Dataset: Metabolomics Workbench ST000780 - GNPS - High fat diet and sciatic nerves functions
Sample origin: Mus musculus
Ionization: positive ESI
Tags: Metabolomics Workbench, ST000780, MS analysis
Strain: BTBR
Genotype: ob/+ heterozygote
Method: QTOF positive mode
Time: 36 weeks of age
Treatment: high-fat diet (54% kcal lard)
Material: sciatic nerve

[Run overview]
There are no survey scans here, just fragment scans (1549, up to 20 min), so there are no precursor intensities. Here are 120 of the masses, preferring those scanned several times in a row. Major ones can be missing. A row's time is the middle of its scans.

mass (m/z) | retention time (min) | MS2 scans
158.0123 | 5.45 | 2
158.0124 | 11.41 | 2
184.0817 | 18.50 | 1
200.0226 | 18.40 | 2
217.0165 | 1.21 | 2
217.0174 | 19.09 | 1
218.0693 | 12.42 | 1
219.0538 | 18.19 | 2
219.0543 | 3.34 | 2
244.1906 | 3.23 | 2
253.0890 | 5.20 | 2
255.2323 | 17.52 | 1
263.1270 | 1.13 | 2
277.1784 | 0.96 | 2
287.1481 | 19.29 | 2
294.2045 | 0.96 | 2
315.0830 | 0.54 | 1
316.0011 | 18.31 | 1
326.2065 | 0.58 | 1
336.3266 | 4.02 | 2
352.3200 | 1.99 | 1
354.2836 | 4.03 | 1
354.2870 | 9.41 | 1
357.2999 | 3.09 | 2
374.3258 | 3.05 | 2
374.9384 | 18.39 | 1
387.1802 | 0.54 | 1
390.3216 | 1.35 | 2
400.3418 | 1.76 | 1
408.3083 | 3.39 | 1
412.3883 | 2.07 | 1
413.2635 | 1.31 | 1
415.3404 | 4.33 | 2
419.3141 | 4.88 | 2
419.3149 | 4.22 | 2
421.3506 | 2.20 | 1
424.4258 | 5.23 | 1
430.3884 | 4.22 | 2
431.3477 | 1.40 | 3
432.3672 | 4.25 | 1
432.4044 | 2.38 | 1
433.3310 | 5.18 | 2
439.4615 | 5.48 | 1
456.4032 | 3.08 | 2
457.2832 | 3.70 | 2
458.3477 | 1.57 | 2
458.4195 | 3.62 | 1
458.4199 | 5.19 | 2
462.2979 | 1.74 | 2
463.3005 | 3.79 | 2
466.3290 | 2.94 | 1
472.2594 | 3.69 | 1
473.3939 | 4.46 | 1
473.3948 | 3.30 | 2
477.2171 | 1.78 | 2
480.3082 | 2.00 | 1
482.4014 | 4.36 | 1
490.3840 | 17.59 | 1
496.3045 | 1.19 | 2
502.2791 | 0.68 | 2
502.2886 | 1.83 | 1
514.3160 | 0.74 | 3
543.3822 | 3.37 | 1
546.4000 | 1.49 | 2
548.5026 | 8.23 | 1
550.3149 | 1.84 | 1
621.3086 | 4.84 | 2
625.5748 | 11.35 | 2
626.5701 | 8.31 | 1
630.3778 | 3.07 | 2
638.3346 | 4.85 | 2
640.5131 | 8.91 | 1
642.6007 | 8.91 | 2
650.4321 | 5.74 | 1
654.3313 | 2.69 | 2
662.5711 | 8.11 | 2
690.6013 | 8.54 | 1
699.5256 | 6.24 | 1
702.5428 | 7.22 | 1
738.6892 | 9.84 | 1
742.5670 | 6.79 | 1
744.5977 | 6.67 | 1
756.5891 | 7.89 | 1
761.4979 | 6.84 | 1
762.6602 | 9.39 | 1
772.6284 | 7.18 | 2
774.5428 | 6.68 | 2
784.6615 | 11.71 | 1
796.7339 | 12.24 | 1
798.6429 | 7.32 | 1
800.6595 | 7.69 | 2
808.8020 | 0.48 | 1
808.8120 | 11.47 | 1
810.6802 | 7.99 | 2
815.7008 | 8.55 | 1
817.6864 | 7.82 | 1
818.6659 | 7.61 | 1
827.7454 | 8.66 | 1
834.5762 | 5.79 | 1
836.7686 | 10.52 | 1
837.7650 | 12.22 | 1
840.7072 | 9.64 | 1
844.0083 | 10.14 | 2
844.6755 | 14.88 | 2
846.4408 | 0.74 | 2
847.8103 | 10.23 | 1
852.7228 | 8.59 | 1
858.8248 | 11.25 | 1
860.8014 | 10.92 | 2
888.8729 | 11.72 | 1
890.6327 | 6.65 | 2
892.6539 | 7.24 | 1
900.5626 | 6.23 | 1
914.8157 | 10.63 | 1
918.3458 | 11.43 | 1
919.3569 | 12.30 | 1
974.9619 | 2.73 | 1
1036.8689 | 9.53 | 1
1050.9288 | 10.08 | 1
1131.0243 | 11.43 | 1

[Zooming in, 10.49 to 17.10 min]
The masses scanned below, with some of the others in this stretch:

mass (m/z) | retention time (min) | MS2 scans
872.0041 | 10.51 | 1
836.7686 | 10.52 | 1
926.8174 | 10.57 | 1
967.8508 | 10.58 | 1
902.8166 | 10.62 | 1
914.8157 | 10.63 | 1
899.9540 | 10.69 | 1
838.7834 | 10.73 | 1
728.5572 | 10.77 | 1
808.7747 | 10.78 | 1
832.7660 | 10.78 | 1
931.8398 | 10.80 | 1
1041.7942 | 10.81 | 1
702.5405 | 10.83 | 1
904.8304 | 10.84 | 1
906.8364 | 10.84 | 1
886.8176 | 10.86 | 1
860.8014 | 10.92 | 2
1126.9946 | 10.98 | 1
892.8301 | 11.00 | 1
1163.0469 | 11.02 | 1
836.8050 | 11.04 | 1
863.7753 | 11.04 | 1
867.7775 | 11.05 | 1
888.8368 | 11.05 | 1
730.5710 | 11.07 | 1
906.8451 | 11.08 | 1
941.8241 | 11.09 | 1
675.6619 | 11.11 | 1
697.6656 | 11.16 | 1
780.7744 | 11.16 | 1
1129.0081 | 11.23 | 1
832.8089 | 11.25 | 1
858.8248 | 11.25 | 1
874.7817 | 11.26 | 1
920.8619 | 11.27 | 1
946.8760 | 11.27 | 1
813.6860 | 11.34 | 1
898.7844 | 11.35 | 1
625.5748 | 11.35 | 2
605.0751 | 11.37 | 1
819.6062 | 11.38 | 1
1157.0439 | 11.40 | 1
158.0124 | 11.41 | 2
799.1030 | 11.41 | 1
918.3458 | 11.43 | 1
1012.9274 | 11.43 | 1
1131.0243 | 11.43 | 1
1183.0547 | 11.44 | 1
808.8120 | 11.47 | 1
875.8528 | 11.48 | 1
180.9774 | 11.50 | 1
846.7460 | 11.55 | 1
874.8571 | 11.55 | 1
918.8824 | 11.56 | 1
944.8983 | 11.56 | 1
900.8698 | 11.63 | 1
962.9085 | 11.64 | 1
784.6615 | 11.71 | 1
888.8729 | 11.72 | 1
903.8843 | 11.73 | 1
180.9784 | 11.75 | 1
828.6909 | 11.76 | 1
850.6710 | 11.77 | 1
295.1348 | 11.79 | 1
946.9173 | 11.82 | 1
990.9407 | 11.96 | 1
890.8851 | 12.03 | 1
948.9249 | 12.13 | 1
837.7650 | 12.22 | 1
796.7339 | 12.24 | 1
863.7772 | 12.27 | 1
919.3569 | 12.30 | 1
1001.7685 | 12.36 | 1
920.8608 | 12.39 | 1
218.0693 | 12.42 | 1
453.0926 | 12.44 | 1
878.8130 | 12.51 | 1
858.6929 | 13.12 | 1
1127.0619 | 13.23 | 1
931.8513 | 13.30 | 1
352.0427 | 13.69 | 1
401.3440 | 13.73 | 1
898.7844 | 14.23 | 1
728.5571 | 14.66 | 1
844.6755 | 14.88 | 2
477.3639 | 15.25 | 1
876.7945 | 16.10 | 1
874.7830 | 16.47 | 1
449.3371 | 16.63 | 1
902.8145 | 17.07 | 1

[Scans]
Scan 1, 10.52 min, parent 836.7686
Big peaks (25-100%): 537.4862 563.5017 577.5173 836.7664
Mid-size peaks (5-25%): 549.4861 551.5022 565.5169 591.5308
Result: Lipid: TG 49:1 (C52H98O6, [M+NH4]+). Sum composition; the individual chains are not resolved.
Peak assignments:
- 537.4862: C34H65O4+
- 549.4861: C35H65O4+
- 551.5022: C35H67O4+
- 563.5017: C36H67O4+
- 565.5169: C36H69O4+
- 577.5173: C37H69O4+
- 836.7664: C52H102NO6+ (precursor)

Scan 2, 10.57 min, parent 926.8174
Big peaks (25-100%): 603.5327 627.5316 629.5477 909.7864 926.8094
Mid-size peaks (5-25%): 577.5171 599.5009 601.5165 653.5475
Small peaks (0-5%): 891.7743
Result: Lipid: TG 56:5 (C59H104O6, [M+NH4]+).
Peak assignments:
- 577.5171: C37H69O4+
- 599.5009: C39H67O4+
- 601.5165: C39H69O4+
- 603.5327: C39H71O4+
- 629.5477: C41H73O4+
- 653.5475: C43H73O4+
- 909.7864: C59H105O6+ loss of NH3
- 926.8094: C59H108NO6+ (precursor)

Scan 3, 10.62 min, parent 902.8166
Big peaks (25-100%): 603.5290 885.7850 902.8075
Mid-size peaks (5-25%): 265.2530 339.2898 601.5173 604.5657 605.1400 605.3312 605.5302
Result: The ion is best explained as C57H108NO6+.
Peak assignments:
- 265.2530: C18H33O+
- 339.2898: C21H39O3+
- 601.5173: C39H69O4+
- 604.5657: C39H74NO3+

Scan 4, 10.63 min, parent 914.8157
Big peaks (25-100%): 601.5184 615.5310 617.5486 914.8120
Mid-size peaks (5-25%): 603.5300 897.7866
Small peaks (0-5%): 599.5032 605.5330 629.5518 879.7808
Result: [M+NH4]+ of TG 55:4, C58H104O6 (rule-based lipid annotation). Only the total of carbons and double bonds is known.
Peak assignments:
- 599.5032: C39H67O4+
- 601.5184: C39H69O4+
- 617.5486: C40H73O4+
- 629.5518: C41H73O4+
- 897.7866: C58H105O6+ loss of NH3
- 914.8120: C58H108NO6+ (precursor)

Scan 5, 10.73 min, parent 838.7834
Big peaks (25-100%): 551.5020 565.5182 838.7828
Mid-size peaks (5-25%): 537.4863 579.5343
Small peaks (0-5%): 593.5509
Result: Lipid: TG 49:0 (C52H100O6, [M+NH4]+).
Peak assignments:
- 537.4863: C34H65O4+
- 551.5020: C35H67O4+
- 565.5182: C36H69O4+
- 579.5343: C37H71O4+
- 838.7828: C52H104NO6+ (precursor)

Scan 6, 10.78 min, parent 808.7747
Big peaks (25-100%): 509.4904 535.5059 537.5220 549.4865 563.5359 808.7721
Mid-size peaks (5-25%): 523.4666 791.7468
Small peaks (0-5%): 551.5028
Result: C51H98O5, seen as [M+NH4]+: TG O-48:1. Sum composition; the individual chains are not resolved. (ether triacylglycerol).
Peak assignments:
- 537.5220: C35H69O3+
- 808.7721: C51H102NO5+ (precursor)

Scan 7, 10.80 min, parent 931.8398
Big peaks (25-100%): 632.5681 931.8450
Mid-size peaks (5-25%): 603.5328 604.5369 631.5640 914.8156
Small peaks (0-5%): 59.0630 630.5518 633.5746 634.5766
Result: Best ion formula, uncertain: C58H111N2O6+. This ion alone may not settle the call. Estimated probability 0.64.
Peak assignments:
- 634.5766: C40H76NO4+
- 914.8156: C58H108NO6+ loss of NH3
- 931.8450: C58H111N2O6+ (precursor)

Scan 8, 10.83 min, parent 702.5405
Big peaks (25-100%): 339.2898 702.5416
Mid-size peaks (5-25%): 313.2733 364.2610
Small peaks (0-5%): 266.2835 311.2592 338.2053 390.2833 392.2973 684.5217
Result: Likely formula C39H76NO7P ([M+H]+, ion C39H77NO7P+). Estimated probability 0.97. Likely class: Glycerophospholipids.
Peak assignments:
- 311.2592: C19H35O3+
- 313.2733: C19H37O3+
- 339.2898: C21H39O3+
- 364.2610: C18H39NO4P+
- 702.5416: C39H77NO7P+ (precursor)

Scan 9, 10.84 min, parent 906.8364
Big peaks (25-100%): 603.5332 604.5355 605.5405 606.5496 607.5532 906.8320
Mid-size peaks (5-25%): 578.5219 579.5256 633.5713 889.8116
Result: Best ion formula, uncertain: C57H110NO6+. Estimated probability 0.87. Likely class: Glycerolipids. What was isolated is the M+2 isotope of that ion.

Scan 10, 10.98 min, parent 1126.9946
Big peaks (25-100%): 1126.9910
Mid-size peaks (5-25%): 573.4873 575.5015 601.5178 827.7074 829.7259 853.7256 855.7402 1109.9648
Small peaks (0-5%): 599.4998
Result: Best ion formula, uncertain: C71H132NO8+.

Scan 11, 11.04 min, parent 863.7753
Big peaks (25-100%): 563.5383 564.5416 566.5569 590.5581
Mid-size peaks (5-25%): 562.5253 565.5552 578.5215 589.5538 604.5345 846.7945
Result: Best ion formula, uncertain: C53H103N2O6+. This ion alone may not settle the call.

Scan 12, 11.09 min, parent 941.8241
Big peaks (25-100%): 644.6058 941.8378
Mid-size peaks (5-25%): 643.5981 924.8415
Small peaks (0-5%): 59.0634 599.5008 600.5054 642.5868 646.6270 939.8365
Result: Best ion formula, uncertain: C59H109N2O6+. This ion alone may not settle the call. Estimated probability 0.68.
Peak assignments:
- 642.5868: C42H76NO3+
- 643.5981: C38H79N2O5+
- 941.8378: C59H109N2O6+ (precursor)

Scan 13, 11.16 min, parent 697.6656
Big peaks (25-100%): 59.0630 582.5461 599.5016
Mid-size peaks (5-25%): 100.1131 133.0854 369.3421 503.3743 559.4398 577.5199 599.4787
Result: Likely inorganic or metal-containing ion. Estimated probability 0.80.

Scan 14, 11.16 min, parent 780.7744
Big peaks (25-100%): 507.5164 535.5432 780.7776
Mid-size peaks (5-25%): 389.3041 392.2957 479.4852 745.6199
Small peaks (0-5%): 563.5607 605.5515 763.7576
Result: Best ion formula, uncertain: C50H102NO4+. Estimated probability 0.70.
Peak assignments:
- 479.4852: C32H63O2+
- 507.5164: C34H67O2+
- 535.5432: C36H71O2+
- 763.7576: C50H99O4+ loss of NH3
- 780.7776: C50H102NO4+ (precursor)

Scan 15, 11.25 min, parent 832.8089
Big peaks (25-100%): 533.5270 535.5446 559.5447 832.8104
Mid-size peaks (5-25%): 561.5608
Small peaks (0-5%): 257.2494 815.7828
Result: Best ion formula, uncertain: C54H106NO4+. This ion alone may not settle the call. Estimated probability 0.64.
Peak assignments:
- 533.5270: C36H69O2+
- 535.5446: C36H71O2+
- 559.5447: C38H71O2+
- 561.5608: C38H73O2+
- 815.7828: C54H103O4+ loss of NH3
- 832.8104: C54H106NO4+ (precursor)

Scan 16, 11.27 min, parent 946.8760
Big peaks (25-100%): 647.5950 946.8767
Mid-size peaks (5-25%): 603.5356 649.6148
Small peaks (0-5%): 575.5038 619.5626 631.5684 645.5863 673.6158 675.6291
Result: triacylglycerol; TG 57:2; C60H112O6; [M+NH4]+.
Peak assignments:
- 575.5038: C37H67O4+
- 603.5356: C39H71O4+
- 631.5684: C41H75O4+
- 645.5863: C42H77O4+
- 647.5950: C42H79O4+
- 649.6148: C42H81O4+
- 673.6158: C44H81O4+
- 675.6291: C44H83O4+
- 946.8767: C60H116NO6+ (precursor)

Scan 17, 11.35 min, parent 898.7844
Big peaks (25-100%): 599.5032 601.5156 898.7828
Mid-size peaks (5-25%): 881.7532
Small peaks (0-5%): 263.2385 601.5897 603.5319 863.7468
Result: Ion formula C57H104NO6+; adduct and structure open.

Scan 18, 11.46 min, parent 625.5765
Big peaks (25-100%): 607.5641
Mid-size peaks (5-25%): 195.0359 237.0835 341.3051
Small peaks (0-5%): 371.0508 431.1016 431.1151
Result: Best ion formula, uncertain: C39H77O5+.
Peak assignments:
- 341.3051: C21H41O3+
- 607.5641: C39H75O4+ loss of H2O

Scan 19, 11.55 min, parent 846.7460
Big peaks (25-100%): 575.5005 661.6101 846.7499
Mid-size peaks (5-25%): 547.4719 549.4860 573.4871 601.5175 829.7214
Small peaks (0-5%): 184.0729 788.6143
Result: Ion formula C53H100NO6+; adduct and structure open. Estimated probability 1.00. Likely class: Glycerolipids.
Peak assignments:
- 547.4719: C35H63O4+
- 549.4860: C35H65O4+
- 573.4871: C37H65O4+
- 601.5175: C39H69O4+
- 661.6101: C43H81O4+ loss of C10H19NO2
- 846.7499: C53H100NO6+ (precursor)

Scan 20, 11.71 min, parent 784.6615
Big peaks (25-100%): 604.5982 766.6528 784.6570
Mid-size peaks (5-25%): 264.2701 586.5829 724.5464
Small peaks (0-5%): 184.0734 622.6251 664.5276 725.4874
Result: Losses from the precursor: H2O to 766.6528, C6H12O6 to 604.5982. No confident formula. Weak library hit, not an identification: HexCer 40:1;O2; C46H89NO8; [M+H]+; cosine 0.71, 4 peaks.

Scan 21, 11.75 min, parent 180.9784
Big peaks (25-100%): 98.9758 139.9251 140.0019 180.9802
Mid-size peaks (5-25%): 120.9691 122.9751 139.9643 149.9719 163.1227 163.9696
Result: Likely inorganic or metal-containing ion. A better scan would help confirm this. Estimated probability 0.70.

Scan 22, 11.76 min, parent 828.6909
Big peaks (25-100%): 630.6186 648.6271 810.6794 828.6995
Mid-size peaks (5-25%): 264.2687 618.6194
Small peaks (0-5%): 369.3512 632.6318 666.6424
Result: Likely formula C48H93NO9 ([M+H]+, ion C48H94NO9+). Estimated probability 1.00. Likely class: Sphingolipids.
Peak assignments:
- 264.2687: C18H34N+
- 618.6194: C41H80NO2+
- 630.6186: C42H80NO2+ loss of C6H14O7
- 648.6271: C42H82NO3+ loss of C6H12O6
- 810.6794: C48H92NO8+ loss of H2O
- 828.6995: C48H94NO9+ (precursor)

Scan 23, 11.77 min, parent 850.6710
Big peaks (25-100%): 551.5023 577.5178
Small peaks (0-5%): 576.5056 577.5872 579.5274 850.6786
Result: Appears at about the same time as scan 22, and the two masses fit one molecule, C48H93NO9, as [M+H]+ there and [M+Na]+ here. [M+Na]+ of HexCer 42:1;O3, C48H93NO9. This ion alone may not settle the call. Estimated probability 0.93.

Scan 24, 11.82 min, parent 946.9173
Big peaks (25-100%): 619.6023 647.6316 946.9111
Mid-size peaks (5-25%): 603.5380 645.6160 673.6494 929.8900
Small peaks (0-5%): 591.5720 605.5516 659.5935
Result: Likely formula C61H116O5 ([M+NH4]+, ion C61H120NO5+). Estimated probability 0.99. Likely class: Glycerolipids.
Peak assignments:
- 591.5720: C39H75O3+
- 605.5516: C39H73O4+
- 619.6023: C41H79O3+
- 645.6160: C43H81O3+
- 647.6316: C43H83O3+
- 673.6494: C45H85O3+
- 929.8900: C61H117O5+ loss of NH3
- 946.9111: C61H120NO5+ (precursor)

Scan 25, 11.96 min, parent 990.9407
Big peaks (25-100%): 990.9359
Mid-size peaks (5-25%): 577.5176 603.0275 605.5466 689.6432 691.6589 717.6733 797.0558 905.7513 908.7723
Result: triacylglycerol; TG 60:1; C63H120O6; [M+NH4]+. Only the total of carbons and double bonds is known.
Peak assignments:
- 577.5176: C37H69O4+
- 689.6432: C45H85O4+
- 691.6589: C45H87O4+
- 717.6733: C47H89O4+
- 990.9359: C63H124NO6+ (precursor)

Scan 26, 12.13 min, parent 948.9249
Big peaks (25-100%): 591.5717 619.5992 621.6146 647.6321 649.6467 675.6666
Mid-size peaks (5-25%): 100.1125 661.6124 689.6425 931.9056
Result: Losses from the precursor: NH3 to 931.9056. Fragments with one fitting formula: 100.1125 C6H14N+. No confident formula. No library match.

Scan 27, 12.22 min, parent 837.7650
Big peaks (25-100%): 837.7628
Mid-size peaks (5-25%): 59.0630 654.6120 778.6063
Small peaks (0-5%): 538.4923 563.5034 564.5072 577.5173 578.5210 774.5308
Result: Ion formula C51H101N2O6+; adduct and structure open. This ion alone may not settle the call.

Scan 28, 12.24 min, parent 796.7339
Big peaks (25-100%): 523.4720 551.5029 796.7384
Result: Likely formula C49H94O6 ([M+NH4]+, ion C49H98NO6+). Estimated probability 0.97. Likely class: Glycerolipids.
Peak assignments:
- 523.4720: C33H63O4+
- 551.5029: C35H67O4+
- 796.7384: C49H98NO6+ (precursor)

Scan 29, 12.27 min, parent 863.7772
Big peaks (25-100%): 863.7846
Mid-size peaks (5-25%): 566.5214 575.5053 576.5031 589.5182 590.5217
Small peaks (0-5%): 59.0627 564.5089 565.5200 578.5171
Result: Best ion formula, uncertain: C53H103N2O6+. Estimated probability 0.73.
Peak assignments:
- 565.5200: C36H69O4+
- 575.5053: C37H67O4+
- 576.5031: C36H66NO4+
- 578.5171: C36H68NO4+
- 863.7846: C53H103N2O6+ (precursor)
Structure candidates for C53H99NO6 [M+NH4]+, most likely first:
- 13% CN(C)CCCC(=O)OC(CCCCCCCCC=CCCCCCCCC(=O)OCC(C)(C)C)CCCCCCCCC=CCCCCCCCC(=O)OCC(C)(C)C
- 5% CCCCCCCCCCCC=CCCOC(=O)CCCCCCCC(CCCCCCCC(=O)OCCC=CCCCCCCCCCCC)OC(=O)CCCN(C)C
- 82% none of these

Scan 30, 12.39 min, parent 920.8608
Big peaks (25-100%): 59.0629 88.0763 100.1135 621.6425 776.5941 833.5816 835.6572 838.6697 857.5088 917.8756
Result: Best ion formula, uncertain: C58H114NO6+.

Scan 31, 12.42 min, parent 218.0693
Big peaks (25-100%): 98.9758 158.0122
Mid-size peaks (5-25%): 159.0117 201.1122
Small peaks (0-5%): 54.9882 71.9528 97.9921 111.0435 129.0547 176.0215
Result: Likely calcium adduct ion: CaC7H16NO4+. Estimated probability 0.62.

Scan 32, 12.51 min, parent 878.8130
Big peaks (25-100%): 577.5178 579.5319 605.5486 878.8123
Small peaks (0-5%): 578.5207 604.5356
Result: [M+NH4]+ of TG 52:1, C55H104O6 (rule-based lipid annotation). Only the total of carbons and double bonds is known.
Peak assignments:
- 577.5178: C37H69O4+
- 605.5486: C39H73O4+
- 878.8123: C55H108NO6+ (precursor)

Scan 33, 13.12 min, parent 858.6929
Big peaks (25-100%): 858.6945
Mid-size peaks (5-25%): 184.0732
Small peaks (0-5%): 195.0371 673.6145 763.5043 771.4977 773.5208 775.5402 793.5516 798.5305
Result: phosphatidylcholine; PC 41:1; C49H96NO8P; [M+H]+. Sum composition; the individual chains are not resolved.
Peak assignments:
- 184.0732: C5H15NO4P+
- 673.6145: C44H81O4+
- 858.6945: C49H97NO8P+ (precursor)

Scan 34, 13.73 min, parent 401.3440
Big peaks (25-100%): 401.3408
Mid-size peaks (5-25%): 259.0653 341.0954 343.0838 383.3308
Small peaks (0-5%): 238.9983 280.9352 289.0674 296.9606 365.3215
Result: Best ion formula, uncertain: C27H45O2+.

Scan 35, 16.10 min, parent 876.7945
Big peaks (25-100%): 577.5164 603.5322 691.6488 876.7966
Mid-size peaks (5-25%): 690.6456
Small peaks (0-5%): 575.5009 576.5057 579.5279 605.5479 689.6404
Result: The ion is best explained as C55H106NO6+.
Peak assignments:
- 575.5009: C37H67O4+
- 577.5164: C37H69O4+
- 603.5322: C39H71O4+
- 876.7966: C55H106NO6+ (precursor)

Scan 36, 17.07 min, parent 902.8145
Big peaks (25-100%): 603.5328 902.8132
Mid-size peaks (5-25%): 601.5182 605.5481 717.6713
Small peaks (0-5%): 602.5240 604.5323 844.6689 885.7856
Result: Level 3: TG 54:3 | C57H104O6 | [M+NH4]+.
Peak assignments:
- 601.5182: C39H69O4+
- 603.5328: C39H71O4+
- 605.5481: C39H73O4+
- 902.8132: C57H108NO6+ (precursor)

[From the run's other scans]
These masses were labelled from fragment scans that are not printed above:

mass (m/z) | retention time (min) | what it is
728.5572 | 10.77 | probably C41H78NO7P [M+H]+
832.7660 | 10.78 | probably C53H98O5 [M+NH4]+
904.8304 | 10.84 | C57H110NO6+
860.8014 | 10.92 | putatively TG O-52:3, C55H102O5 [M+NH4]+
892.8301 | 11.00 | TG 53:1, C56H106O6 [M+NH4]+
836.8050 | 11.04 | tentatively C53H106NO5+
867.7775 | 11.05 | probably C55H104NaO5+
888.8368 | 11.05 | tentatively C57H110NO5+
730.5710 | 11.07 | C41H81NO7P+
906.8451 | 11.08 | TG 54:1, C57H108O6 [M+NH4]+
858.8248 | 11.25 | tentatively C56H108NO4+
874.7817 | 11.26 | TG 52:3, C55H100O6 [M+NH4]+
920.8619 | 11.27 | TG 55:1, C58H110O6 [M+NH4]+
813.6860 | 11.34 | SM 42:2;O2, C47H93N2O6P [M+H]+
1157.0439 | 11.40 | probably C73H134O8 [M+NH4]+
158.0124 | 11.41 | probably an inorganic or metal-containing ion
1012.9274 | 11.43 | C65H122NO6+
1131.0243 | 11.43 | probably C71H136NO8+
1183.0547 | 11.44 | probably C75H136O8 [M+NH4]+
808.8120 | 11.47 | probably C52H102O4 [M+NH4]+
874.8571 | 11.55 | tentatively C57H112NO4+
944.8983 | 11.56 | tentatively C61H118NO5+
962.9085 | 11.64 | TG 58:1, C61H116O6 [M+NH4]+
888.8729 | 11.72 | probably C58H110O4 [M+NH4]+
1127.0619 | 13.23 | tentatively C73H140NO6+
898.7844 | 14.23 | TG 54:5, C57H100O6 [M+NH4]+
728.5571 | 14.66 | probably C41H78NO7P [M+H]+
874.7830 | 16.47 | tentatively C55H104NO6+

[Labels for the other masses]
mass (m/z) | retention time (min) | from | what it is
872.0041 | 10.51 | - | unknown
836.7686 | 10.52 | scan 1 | TG 49:1, C52H98O6 [M+NH4]+
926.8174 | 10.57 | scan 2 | TG 56:5, C59H104O6 [M+NH4]+
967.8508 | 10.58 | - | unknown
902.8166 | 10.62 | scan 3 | C57H108NO6+
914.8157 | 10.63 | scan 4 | TG 55:4, C58H104O6 [M+NH4]+
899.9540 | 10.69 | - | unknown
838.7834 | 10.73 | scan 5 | TG 49:0, C52H100O6 [M+NH4]+
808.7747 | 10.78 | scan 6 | putatively TG O-48:1, C51H98O5 [M+NH4]+
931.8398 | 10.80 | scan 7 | tentatively C58H111N2O6+
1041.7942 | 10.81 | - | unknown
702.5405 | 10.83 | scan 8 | probably C39H76NO7P [M+H]+
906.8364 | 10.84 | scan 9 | perhaps an isotope peak of C57H110NO6+
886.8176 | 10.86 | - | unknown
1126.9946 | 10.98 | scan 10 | tentatively C71H132NO8+
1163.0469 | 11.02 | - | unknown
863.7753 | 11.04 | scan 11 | tentatively C53H103N2O6+
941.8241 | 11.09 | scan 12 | tentatively C59H109N2O6+
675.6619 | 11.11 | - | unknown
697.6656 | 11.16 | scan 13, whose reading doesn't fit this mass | unknown
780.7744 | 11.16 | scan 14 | tentatively C50H102NO4+
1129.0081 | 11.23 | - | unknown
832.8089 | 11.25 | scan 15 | tentatively C54H106NO4+
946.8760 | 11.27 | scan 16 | TG 57:2, C60H112O6 [M+NH4]+
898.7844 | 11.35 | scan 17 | probably C57H104NO6+
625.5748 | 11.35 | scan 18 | tentatively C39H77O5+
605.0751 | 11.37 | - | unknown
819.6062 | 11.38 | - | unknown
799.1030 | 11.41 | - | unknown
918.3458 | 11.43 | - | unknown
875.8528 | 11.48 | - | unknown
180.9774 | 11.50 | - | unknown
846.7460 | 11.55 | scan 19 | C53H100NO6+
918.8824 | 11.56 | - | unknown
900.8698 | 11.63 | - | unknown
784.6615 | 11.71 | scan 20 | unknown
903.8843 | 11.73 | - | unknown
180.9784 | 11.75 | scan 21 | probably an inorganic or metal-containing ion
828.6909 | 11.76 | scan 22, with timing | probably [M+H]+ of the molecule that gives 850.6710 (likely HexCer 42:1;O3)
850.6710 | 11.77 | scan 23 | likely HexCer 42:1;O3, C48H93NO9 [M+Na]+
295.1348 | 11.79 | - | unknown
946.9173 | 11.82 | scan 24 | probably C61H116O5 [M+NH4]+
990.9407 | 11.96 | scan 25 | TG 60:1, C63H120O6 [M+NH4]+
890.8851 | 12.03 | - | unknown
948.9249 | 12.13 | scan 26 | unknown
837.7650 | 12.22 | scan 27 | probably C51H101N2O6+
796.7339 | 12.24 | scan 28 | probably C49H94O6 [M+NH4]+
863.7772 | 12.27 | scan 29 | tentatively C53H103N2O6+
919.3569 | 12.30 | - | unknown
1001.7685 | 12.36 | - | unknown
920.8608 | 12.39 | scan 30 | tentatively C58H114NO6+
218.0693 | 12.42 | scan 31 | probably a calcium adduct ion
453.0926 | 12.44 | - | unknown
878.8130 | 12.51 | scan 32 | TG 52:1, C55H104O6 [M+NH4]+
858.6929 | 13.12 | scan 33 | PC 41:1, C49H96NO8P [M+H]+
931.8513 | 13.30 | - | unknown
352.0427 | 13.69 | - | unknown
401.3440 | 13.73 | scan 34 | tentatively C27H45O2+
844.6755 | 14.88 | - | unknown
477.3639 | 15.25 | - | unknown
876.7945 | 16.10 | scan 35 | C55H106NO6+
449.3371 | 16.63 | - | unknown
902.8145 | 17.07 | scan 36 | TG 54:3, C57H104O6 [M+NH4]+

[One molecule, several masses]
- At 11.77 min, 2 masses probably come from one molecule, likely HexCer 42:1;O3 (C48H93NO9): 850.6710 [M+Na]+ and 828.6909 [M+H]+.